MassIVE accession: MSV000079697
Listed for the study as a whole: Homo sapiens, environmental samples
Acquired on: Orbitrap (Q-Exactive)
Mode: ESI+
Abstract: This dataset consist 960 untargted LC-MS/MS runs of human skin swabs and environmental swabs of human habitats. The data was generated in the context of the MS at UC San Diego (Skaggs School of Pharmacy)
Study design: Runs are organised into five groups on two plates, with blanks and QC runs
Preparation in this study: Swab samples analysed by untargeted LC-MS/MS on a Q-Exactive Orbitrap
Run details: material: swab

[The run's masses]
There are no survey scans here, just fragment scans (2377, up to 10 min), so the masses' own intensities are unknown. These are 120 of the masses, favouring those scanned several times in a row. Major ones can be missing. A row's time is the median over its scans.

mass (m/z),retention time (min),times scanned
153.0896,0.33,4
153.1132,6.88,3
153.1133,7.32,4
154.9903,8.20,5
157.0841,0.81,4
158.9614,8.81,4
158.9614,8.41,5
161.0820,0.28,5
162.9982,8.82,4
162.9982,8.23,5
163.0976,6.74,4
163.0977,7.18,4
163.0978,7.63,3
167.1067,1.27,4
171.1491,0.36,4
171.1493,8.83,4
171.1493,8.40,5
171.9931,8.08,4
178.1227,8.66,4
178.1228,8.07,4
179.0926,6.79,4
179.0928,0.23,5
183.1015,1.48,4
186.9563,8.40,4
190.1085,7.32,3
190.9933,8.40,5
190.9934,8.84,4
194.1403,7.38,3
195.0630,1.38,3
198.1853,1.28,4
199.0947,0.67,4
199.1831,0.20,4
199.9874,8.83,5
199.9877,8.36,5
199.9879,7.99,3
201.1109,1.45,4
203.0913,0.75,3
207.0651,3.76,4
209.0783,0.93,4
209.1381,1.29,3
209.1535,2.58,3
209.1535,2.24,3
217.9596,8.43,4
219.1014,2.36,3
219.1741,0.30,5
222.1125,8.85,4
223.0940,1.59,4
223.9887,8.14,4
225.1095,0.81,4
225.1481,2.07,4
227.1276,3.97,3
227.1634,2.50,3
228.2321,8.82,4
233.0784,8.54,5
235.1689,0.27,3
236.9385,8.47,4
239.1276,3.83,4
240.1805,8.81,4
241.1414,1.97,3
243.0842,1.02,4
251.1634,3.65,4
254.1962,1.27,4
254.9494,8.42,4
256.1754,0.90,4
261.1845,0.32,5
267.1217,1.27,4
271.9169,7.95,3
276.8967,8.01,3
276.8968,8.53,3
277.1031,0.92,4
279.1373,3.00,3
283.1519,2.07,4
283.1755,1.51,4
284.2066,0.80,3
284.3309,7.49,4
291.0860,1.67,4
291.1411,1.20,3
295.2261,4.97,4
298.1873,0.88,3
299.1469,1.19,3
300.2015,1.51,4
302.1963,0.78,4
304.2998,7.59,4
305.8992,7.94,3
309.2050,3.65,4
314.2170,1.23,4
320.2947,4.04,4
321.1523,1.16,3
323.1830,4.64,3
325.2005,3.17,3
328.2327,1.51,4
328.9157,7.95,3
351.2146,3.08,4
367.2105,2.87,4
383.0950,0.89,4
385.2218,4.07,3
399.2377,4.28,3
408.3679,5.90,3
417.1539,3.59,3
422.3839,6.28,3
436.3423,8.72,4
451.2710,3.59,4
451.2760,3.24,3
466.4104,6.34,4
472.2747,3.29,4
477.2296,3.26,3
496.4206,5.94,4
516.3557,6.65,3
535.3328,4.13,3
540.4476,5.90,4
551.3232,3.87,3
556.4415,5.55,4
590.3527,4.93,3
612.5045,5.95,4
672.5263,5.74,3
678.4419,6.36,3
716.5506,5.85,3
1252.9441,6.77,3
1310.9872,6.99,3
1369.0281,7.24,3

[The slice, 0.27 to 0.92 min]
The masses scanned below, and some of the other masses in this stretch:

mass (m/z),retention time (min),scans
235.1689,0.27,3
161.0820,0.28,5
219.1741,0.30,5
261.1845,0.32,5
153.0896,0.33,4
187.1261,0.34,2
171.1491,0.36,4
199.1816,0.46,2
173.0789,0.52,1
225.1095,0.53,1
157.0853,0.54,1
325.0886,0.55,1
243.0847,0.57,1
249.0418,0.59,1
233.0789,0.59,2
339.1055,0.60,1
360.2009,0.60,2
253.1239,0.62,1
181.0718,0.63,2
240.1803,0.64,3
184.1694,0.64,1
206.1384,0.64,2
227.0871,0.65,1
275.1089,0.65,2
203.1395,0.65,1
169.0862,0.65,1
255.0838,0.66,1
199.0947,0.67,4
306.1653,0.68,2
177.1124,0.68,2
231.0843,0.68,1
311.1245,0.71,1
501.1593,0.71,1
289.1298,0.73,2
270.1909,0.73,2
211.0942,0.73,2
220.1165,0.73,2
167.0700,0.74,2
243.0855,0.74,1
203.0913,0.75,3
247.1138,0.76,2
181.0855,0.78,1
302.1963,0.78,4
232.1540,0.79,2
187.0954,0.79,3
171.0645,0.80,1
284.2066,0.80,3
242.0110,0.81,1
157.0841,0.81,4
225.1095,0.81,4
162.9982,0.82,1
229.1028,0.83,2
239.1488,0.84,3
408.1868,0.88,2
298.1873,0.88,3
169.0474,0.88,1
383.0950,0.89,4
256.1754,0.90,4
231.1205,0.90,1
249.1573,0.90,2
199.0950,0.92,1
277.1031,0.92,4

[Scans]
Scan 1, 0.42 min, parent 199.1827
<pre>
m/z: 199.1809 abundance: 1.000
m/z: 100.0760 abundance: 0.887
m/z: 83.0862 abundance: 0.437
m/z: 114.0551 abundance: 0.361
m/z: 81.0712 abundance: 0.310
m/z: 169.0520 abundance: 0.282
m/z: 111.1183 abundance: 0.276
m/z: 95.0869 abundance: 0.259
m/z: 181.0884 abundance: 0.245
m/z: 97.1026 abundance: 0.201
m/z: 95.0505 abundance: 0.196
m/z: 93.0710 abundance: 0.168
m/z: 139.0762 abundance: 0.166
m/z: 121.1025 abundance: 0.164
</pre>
Small ions: 100.0760 C5H10NO+, 83.0862 C6H11+.

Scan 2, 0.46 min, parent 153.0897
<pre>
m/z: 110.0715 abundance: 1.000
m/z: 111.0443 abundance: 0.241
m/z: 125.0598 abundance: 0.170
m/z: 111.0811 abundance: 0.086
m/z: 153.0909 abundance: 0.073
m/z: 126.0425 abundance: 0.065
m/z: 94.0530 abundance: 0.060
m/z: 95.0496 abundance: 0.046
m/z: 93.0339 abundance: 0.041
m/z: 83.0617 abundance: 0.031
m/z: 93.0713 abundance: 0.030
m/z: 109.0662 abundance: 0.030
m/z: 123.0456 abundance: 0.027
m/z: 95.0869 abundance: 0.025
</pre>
Ion C9H13O2+, likely [M+H]+ of C9H12O2; structure open.

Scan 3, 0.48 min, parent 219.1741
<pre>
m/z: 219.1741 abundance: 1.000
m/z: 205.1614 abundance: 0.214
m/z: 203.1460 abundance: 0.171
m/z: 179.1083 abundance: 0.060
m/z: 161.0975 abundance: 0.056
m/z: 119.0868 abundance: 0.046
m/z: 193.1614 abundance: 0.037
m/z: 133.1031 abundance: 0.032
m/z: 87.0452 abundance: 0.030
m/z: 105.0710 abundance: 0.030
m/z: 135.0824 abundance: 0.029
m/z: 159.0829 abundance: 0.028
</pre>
Ion formula probably C15H23O+.

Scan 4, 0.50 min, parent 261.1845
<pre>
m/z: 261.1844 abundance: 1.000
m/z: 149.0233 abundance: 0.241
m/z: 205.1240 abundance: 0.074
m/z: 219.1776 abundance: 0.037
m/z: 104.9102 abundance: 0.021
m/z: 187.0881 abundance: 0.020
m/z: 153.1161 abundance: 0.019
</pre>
Ion formula probably C17H25O2+. The call may need more than this one scan.

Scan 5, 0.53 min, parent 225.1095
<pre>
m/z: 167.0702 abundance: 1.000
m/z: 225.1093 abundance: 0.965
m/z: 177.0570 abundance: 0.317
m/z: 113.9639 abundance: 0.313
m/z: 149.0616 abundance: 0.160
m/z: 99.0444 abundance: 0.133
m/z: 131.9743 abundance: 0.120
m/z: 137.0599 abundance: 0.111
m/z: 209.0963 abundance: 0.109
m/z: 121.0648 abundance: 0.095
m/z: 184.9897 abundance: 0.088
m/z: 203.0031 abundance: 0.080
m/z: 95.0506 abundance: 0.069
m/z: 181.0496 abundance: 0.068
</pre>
Ion formula probably C10H18NaO4+. A better scan would help confirm this.

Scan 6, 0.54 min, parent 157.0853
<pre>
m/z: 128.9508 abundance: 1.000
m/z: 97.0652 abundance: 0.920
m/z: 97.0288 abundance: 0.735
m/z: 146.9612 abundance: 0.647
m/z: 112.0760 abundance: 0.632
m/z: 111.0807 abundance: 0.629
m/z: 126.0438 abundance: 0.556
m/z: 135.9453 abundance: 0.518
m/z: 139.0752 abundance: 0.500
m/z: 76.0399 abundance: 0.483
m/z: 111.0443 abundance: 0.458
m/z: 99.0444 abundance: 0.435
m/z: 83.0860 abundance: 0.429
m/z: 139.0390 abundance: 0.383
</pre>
Ion C8H13O3+, likely [M+H]+ of C8H12O3; structure open. Much of the strong signal is not assigned to this ion.

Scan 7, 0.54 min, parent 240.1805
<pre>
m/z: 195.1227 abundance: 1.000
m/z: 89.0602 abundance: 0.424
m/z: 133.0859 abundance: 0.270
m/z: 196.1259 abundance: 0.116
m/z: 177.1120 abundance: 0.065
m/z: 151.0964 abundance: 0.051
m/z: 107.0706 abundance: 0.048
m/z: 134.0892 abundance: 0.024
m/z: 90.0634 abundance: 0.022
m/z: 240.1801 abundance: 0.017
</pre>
[M+NH4]+ of C10H22O5, probably 3,6,9,12-Tetraoxatetradecan-1-ol, CCOCCOCCOCCOCCO.
Peaks: 89.0602 C4H9O2+ | 107.0706 C4H11O3+ (*OCCOCCO) | 151.0964 C6H15O4+ (*OCCOCCOCCO) | 177.1120 C8H17O4+ | 195.1227 C8H19O5+ loss of C2H7N | 240.1801 C10H26NO5+ (precursor)
Chance of each structure for C10H22O5 [M+NH4]+: 3,6,9,12-Tetraoxatetradecan-1-ol, CCOCCOCCOCCOCCO 0.73 | not listed 0.27

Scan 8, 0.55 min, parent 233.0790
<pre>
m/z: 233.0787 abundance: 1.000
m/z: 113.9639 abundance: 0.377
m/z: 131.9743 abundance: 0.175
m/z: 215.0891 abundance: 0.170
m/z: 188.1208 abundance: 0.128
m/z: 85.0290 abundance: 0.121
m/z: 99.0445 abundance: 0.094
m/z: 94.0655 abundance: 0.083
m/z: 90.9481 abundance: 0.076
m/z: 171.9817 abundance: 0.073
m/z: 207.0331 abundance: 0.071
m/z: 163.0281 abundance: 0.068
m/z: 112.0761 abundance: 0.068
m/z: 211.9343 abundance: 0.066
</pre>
Small ions: 112.0761 C6H10NO+, 99.0445 C5H7O2+, 94.0655 C6H8N+, 85.0290 C4H5O2+.

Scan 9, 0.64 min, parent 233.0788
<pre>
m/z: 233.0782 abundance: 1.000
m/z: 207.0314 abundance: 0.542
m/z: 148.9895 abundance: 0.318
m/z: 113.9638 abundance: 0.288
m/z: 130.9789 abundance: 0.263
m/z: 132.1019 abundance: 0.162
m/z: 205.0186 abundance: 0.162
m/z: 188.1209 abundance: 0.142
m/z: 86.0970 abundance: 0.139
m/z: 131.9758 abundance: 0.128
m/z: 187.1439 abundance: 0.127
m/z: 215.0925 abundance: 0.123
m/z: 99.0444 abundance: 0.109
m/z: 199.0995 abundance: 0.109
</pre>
Small ions: 99.0444 C5H7O2+, 86.0970 C5H12N+. Commonly read as 86.0970 (leucine or isoleucine immonium), though other structures fit.

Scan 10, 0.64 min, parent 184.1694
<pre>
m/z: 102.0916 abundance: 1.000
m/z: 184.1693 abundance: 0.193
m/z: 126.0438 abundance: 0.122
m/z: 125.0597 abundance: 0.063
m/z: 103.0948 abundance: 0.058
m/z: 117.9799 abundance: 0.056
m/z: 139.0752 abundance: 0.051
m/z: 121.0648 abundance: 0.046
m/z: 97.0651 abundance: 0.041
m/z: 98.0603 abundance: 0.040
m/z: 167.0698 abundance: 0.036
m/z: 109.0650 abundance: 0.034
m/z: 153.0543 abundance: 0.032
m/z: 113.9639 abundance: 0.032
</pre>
Ion C11H22NO+, likely [M+H]+ of C11H21NO; structure open.
Peaks: 97.0651 C6H9O+ loss of C5H13N | 102.0916 C5H12NO+ loss of C6H10 | 184.1693 C11H22NO+ (precursor)

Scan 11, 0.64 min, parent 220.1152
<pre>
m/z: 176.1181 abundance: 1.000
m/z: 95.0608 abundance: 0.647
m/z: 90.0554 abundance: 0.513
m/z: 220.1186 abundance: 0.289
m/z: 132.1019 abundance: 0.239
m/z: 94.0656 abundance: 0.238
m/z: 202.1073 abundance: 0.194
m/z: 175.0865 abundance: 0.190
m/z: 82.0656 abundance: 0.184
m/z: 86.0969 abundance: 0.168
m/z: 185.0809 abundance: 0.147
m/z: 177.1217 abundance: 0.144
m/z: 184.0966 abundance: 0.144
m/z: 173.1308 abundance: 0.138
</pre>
Ion formula probably C9H18NO5+.

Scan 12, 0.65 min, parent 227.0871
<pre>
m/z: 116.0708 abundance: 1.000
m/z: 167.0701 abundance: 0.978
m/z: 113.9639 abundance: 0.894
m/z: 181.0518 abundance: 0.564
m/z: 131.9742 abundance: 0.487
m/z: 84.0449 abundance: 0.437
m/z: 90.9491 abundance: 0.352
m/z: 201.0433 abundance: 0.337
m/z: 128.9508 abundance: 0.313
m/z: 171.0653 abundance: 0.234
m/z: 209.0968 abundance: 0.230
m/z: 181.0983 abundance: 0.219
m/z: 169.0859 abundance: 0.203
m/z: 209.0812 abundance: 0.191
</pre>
Small ions: 84.0449 C4H6NO+. Commonly read as 84.0449 (glutamate or glutamine fragment), though other structures fit.

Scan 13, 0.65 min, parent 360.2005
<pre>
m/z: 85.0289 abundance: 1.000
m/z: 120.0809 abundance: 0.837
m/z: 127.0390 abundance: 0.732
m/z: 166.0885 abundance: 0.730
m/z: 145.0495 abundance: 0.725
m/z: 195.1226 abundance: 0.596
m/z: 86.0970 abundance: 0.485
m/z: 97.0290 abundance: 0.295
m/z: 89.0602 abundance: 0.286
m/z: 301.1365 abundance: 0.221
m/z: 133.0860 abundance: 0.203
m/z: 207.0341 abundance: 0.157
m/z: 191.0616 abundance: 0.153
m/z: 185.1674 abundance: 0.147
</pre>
Ion formula probably C17H30NO7+.
Peaks: 85.0289 C4H5O2+ | 89.0602 C4H9O2+ | 97.0290 C5H5O2+ | 127.0390 C6H7O3+ | 133.0860 C6H13O3+ | 145.0495 C6H9O4+ | 195.1226 C8H19O5+ loss of C9H11NO2

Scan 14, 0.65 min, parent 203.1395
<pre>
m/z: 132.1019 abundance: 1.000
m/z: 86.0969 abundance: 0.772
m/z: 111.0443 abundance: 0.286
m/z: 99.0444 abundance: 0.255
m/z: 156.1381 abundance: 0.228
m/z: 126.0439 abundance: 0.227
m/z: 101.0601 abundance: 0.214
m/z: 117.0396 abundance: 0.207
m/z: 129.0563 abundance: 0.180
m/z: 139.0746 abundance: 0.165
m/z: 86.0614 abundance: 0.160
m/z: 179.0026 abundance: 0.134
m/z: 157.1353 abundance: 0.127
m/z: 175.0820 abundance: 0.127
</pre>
Ion C9H19N2O3+, likely [M+H]+ of C9H18N2O3; structure open. Likely class: Carboxylic acids and derivatives.
Peaks: 86.0969 C5H12N+ loss of C4H7NO3 | 99.0444 C5H7O2+ loss of C4H12N2O | 101.0601 C5H9O2+ loss of C4H10N2O | 111.0443 C6H7O2+ | 132.1019 C6H14NO2+ loss of C3H5NO | 139.0746 C8H11O2+
Chance of each structure for C9H18N2O3 [M+H]+: Ala-Leu, CC(C)CC(NC(=O)C(C)N)C(=O)O 0.26 | Ala-Ile, CCC(C)C(NC(=O)C(C)N)C(=O)O 0.09 | not listed 0.65

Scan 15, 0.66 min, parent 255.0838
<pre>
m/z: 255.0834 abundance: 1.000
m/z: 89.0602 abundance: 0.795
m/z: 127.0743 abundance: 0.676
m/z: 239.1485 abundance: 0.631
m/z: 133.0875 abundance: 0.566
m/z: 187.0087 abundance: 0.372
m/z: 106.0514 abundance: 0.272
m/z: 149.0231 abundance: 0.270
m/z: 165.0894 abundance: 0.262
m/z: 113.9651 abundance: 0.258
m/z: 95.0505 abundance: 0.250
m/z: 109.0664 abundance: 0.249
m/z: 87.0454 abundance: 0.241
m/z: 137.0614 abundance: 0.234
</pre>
Ion formula probably C10H16NaO6+.

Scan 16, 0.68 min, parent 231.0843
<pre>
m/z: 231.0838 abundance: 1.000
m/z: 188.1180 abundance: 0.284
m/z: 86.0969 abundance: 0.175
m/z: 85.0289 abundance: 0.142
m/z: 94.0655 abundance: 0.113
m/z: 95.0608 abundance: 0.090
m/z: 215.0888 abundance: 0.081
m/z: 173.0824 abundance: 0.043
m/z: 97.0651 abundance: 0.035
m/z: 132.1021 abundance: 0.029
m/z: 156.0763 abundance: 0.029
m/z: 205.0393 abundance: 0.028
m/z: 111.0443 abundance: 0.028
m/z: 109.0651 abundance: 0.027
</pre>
Small ions: 156.0763 C6H10N3O2+, 95.0608 C5H7N2+, 94.0655 C6H8N+.

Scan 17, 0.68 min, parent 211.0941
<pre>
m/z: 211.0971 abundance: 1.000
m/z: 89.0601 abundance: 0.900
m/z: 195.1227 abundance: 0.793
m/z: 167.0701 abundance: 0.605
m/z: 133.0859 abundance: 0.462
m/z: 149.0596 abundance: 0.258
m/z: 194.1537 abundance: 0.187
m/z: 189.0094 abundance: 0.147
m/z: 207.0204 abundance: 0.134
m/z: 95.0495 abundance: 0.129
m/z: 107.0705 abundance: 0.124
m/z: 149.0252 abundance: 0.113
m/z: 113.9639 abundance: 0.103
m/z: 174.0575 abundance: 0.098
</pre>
Small ions: 133.0859 C6H13O3+, 107.0705 C4H11O3+, 89.0601 C4H9O2+. Commonly read as 133.0859 (polyethylene glycol unit), 89.0601 (polyethylene glycol unit), though other structures fit.

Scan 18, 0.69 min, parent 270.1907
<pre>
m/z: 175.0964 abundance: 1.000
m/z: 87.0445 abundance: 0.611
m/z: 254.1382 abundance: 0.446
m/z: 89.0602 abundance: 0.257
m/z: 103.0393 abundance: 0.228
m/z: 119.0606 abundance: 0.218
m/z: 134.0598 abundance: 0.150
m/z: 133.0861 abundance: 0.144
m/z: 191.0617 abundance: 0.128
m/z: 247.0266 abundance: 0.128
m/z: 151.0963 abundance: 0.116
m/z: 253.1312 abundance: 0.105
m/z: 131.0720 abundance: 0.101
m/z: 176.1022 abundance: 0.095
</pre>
Ion C11H28NO6+, likely [M+NH4]+ of C11H24O6; structure open.
Peaks: 87.0445 C4H7O2+ | 89.0602 C4H9O2+ | 103.0393 C4H7O3+ | 133.0861 C6H13O3+ | 151.0963 C6H15O4+ loss of C5H13NO2 | 175.0964 C8H15O4+

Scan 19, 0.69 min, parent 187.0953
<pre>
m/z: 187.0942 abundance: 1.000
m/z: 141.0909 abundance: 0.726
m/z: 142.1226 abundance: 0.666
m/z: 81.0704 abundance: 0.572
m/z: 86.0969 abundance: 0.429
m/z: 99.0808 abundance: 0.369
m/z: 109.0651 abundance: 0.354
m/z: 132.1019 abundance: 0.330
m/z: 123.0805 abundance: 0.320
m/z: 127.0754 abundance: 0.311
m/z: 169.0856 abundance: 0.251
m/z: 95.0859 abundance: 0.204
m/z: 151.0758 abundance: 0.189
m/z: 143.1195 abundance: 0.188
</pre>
Neutral losses: H2O to 169.0856, CH2O2 to 141.0909, C2H4O2 to 127.0754, CH2O2 + H2O to 123.0805. Small ions: 127.0754 C7H11O2+, 123.0805 C8H11O+, 109.0651 C7H9O+, 99.0808 C6H11O+, 95.0859 C7H11+, 81.0704 C6H9+.

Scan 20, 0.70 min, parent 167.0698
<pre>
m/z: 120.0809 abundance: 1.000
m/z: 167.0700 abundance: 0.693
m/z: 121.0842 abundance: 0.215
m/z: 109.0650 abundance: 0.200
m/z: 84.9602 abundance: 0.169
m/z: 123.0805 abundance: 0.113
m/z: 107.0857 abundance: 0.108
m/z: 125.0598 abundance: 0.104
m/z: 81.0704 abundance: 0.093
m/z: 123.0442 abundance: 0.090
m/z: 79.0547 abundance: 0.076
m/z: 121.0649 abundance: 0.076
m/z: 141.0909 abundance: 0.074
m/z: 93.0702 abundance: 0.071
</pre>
Neutral losses: C2H2O to 125.0598, CO2 to 123.0805. Small ions: 125.0598 C7H9O2+, 123.0805 C8H11O+, 123.0442 C7H7O2+, 121.0649 C8H9O+, 109.0650 C7H9O+, 107.0857 C8H11+, 93.0702 C7H9+, 81.0704 C6H9+, 79.0547 C6H7+.

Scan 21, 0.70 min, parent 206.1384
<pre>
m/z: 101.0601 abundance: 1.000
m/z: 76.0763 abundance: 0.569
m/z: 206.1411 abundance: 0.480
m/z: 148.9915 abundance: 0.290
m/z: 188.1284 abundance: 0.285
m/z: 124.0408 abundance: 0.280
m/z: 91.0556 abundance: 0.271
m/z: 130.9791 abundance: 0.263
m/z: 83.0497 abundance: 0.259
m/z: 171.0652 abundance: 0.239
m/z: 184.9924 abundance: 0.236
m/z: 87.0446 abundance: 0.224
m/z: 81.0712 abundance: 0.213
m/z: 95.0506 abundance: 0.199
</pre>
Tentatively Dexpanthenol, CC(C)(CO)C(O)C(=O)NCCCO or a related isomer (C9H19NO4, [M+H]+).

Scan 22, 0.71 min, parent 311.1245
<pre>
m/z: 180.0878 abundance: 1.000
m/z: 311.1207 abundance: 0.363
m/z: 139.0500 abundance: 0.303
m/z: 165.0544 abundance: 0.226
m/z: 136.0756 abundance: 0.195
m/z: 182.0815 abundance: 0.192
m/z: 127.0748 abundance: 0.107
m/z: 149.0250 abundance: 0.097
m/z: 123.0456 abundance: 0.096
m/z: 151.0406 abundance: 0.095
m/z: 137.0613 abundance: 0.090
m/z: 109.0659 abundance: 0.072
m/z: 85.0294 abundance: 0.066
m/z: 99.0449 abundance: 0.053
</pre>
Ion formula probably C14H19N2O6+.
Peaks: 85.0294 C4H5O2+ | 99.0449 C5H7O2+ | 127.0748 C7H11O2+ loss of C7H8N2O4 | 136.0756 C8H10NO+ loss of C6H9NO5 | 139.0500 C6H7N2O2+ loss of C8H12O4 | 165.0544 C9H9O3+ loss of C5H10N2O3 | 182.0815 C9H12NO3+ loss of C5H7NO3 | 311.1207 C14H19N2O6+ (precursor)

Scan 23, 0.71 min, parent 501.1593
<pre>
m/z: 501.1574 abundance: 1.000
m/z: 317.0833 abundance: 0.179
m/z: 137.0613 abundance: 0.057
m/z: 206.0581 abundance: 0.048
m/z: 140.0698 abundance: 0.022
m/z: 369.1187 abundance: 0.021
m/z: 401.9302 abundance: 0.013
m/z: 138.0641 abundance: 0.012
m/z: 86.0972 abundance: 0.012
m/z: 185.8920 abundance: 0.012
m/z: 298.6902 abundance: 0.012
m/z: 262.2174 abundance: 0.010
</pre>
Ion formula probably C20H30NaO13+. A better scan would help confirm this.
Peaks: 206.0581 C11H10O4+• | 317.0833 C11H18NaO9+ loss of C9H12O4 | 369.1187 C17H21O9+ | 501.1574 C20H30NaO13+ (precursor)
Chance of each structure for C20H30O13 [M+Na]+: Kelampayoside A, COc1cc(OC2OC(COC3OCC(O)(CO)C3O)C(O)C(O)C2O)cc(OC)c1OC 0.22 | not listed 0.78

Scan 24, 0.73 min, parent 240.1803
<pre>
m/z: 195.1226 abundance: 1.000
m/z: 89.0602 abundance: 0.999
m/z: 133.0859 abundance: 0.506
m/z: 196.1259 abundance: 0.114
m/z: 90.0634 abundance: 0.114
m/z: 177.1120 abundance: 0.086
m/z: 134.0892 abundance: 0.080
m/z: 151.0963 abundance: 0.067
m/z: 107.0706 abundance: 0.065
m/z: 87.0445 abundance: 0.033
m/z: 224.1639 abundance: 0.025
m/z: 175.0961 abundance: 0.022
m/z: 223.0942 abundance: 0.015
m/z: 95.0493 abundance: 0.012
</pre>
[M+NH4]+ of C10H22O5, probably 3,6,9,12-Tetraoxatetradecan-1-ol, CCOCCOCCOCCOCCO. Likely class: Organooxygen compounds.
Peaks: 89.0602 C4H9O2+ | 107.0706 C4H11O3+ (*OCCOCCO) | 151.0963 C6H15O4+ (*OCCOCCOCCO) | 177.1120 C8H17O4+ | 195.1226 C8H19O5+ loss of C2H7N
Chance of each structure for C10H22O5 [M+NH4]+: 3,6,9,12-Tetraoxatetradecan-1-ol, CCOCCOCCOCCOCCO 0.73 | not listed 0.27

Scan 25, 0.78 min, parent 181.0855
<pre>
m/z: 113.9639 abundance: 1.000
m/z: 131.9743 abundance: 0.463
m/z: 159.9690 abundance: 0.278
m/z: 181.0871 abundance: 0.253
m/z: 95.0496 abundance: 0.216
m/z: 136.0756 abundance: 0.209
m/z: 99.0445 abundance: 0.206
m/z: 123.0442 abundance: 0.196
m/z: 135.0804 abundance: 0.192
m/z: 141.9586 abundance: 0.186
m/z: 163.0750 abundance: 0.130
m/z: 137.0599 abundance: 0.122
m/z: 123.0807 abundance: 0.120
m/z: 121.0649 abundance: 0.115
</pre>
Ion formula probably C10H13O3+.

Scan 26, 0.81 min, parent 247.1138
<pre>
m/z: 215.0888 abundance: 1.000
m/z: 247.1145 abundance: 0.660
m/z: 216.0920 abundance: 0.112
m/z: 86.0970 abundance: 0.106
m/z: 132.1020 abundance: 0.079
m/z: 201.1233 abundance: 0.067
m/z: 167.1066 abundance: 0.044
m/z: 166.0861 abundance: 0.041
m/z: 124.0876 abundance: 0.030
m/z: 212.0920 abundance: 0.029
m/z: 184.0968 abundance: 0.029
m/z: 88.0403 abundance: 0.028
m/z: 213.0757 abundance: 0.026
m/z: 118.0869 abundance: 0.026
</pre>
Neutral losses: CH4O to 215.0888.

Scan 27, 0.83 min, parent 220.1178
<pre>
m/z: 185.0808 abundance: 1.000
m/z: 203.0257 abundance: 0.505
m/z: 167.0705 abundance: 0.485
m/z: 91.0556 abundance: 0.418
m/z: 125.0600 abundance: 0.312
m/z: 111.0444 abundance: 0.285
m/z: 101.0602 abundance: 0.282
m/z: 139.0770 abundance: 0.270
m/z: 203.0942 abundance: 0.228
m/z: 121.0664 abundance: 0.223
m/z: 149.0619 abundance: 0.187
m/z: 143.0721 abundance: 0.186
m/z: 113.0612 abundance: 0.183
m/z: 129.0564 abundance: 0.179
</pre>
Ion formula C9H18NO5+; adduct and structure open. A better scan would help confirm this.

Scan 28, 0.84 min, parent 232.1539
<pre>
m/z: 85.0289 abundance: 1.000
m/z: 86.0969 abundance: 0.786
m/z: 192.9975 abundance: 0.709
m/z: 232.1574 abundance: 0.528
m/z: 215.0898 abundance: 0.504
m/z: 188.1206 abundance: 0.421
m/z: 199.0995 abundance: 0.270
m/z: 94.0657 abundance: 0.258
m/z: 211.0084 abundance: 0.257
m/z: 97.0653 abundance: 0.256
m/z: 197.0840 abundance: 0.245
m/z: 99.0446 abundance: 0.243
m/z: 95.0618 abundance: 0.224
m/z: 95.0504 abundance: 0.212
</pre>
Neutral losses: C6H10O4 to 86.0969. Small ions: 99.0446 C5H7O2+, 97.0653 C6H9O+, 86.0969 C5H12N+, 85.0289 C4H5O2+. Commonly read as 86.0969 (leucine or isoleucine immonium), though other structures fit.

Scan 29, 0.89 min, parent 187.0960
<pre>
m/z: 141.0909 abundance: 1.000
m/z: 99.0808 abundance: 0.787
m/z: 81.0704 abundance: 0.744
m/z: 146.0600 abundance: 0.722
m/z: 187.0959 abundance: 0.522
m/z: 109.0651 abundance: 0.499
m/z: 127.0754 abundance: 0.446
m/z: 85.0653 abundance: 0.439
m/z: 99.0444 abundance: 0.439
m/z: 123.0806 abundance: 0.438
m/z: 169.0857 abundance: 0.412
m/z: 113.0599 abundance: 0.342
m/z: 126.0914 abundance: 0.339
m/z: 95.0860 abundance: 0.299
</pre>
Ion C9H15O4+, likely [M+H]+ of C9H14O4; structure open.
Peaks: 81.0704 C6H9+ loss of C3H6O4 | 85.0653 C5H9O+ loss of C4H6O3 | 95.0860 C7H11+ loss of C2H4O4 | 99.0444 C5H7O2+ loss of C4H8O2 | 99.0808 C6H11O+ loss of C3H4O3 | 109.0651 C7H9O+ loss of C2H6O3 | 113.0599 C6H9O2+ loss of C3H6O2 | 123.0806 C8H11O+ loss of CH2O2 + H2O | 127.0754 C7H11O2+ loss of C2H4O2 | 141.0909 C8H13O2+ loss of CH2O2 | 169.0857 C9H13O3+ loss of H2O | 187.0959 C9H15O4+ (precursor)

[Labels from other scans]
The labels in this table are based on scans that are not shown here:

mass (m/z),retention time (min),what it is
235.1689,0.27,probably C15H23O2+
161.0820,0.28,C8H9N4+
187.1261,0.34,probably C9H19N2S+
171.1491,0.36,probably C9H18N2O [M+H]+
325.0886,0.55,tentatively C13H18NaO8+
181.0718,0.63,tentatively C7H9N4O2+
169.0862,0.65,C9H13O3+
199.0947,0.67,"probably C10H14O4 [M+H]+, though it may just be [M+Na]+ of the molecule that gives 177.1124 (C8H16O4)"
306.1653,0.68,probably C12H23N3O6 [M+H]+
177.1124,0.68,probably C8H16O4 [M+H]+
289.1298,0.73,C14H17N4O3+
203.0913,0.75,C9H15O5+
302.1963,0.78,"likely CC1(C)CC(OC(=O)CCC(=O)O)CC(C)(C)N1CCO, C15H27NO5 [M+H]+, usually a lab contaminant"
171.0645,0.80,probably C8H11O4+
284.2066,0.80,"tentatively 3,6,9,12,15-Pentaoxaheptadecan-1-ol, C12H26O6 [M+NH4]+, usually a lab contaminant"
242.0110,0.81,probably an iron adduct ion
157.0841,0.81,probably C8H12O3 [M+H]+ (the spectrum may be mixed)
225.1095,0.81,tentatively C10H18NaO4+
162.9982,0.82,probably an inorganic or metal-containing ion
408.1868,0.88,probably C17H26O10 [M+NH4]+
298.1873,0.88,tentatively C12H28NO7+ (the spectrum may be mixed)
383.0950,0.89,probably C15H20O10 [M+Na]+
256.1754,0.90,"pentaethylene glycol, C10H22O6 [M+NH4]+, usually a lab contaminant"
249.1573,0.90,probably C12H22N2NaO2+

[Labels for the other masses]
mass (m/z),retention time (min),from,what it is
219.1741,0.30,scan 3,tentatively C15H23O+
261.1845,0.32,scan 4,tentatively C17H25O2+
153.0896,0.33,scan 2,probably C9H12O2 [M+H]+
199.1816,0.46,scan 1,unassigned
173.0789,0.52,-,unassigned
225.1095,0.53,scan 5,tentatively C10H18NaO4+
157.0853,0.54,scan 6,probably C8H12O3 [M+H]+ (the spectrum may be mixed)
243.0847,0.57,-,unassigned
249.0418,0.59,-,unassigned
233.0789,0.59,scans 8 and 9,unassigned
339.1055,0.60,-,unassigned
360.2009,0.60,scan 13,tentatively C17H30NO7+
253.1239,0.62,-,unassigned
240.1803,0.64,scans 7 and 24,"likely 3,6,9,12-Tetraoxatetradecan-1-ol, C10H22O5 [M+NH4]+, usually a lab contaminant"
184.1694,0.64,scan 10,probably C11H21NO [M+H]+
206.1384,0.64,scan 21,"tentatively Dexpanthenol or an isomer, C9H19NO4 [M+H]+"
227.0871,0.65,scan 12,unassigned
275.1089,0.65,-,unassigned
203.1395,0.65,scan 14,probably C9H18N2O3 [M+H]+
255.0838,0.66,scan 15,tentatively C10H16NaO6+
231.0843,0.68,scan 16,unassigned
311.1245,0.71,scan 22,tentatively C14H19N2O6+
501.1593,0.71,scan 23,tentatively C20H30NaO13+
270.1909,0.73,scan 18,probably C11H24O6 [M+NH4]+
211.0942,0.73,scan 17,unassigned
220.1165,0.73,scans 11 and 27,tentatively C9H18NO5+
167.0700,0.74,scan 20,unassigned
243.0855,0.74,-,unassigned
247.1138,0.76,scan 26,unassigned
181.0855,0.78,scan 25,tentatively C10H13O3+
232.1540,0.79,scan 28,unassigned
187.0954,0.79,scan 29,probably C9H14O4 [M+H]+
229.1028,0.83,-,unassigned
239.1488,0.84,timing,"probably [M+H]+ of the molecule that gives 256.1754 (pentaethylene glycol), usually a lab contaminant"
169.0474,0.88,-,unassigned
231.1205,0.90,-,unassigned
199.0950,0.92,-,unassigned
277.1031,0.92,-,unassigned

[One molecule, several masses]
- At 0.90 min, 2 masses probably come from one molecule, pentaethylene glycol (C10H22O6), usually a lab contaminant: 256.1754 [M+NH4]+ and 239.1488 [M+H]+.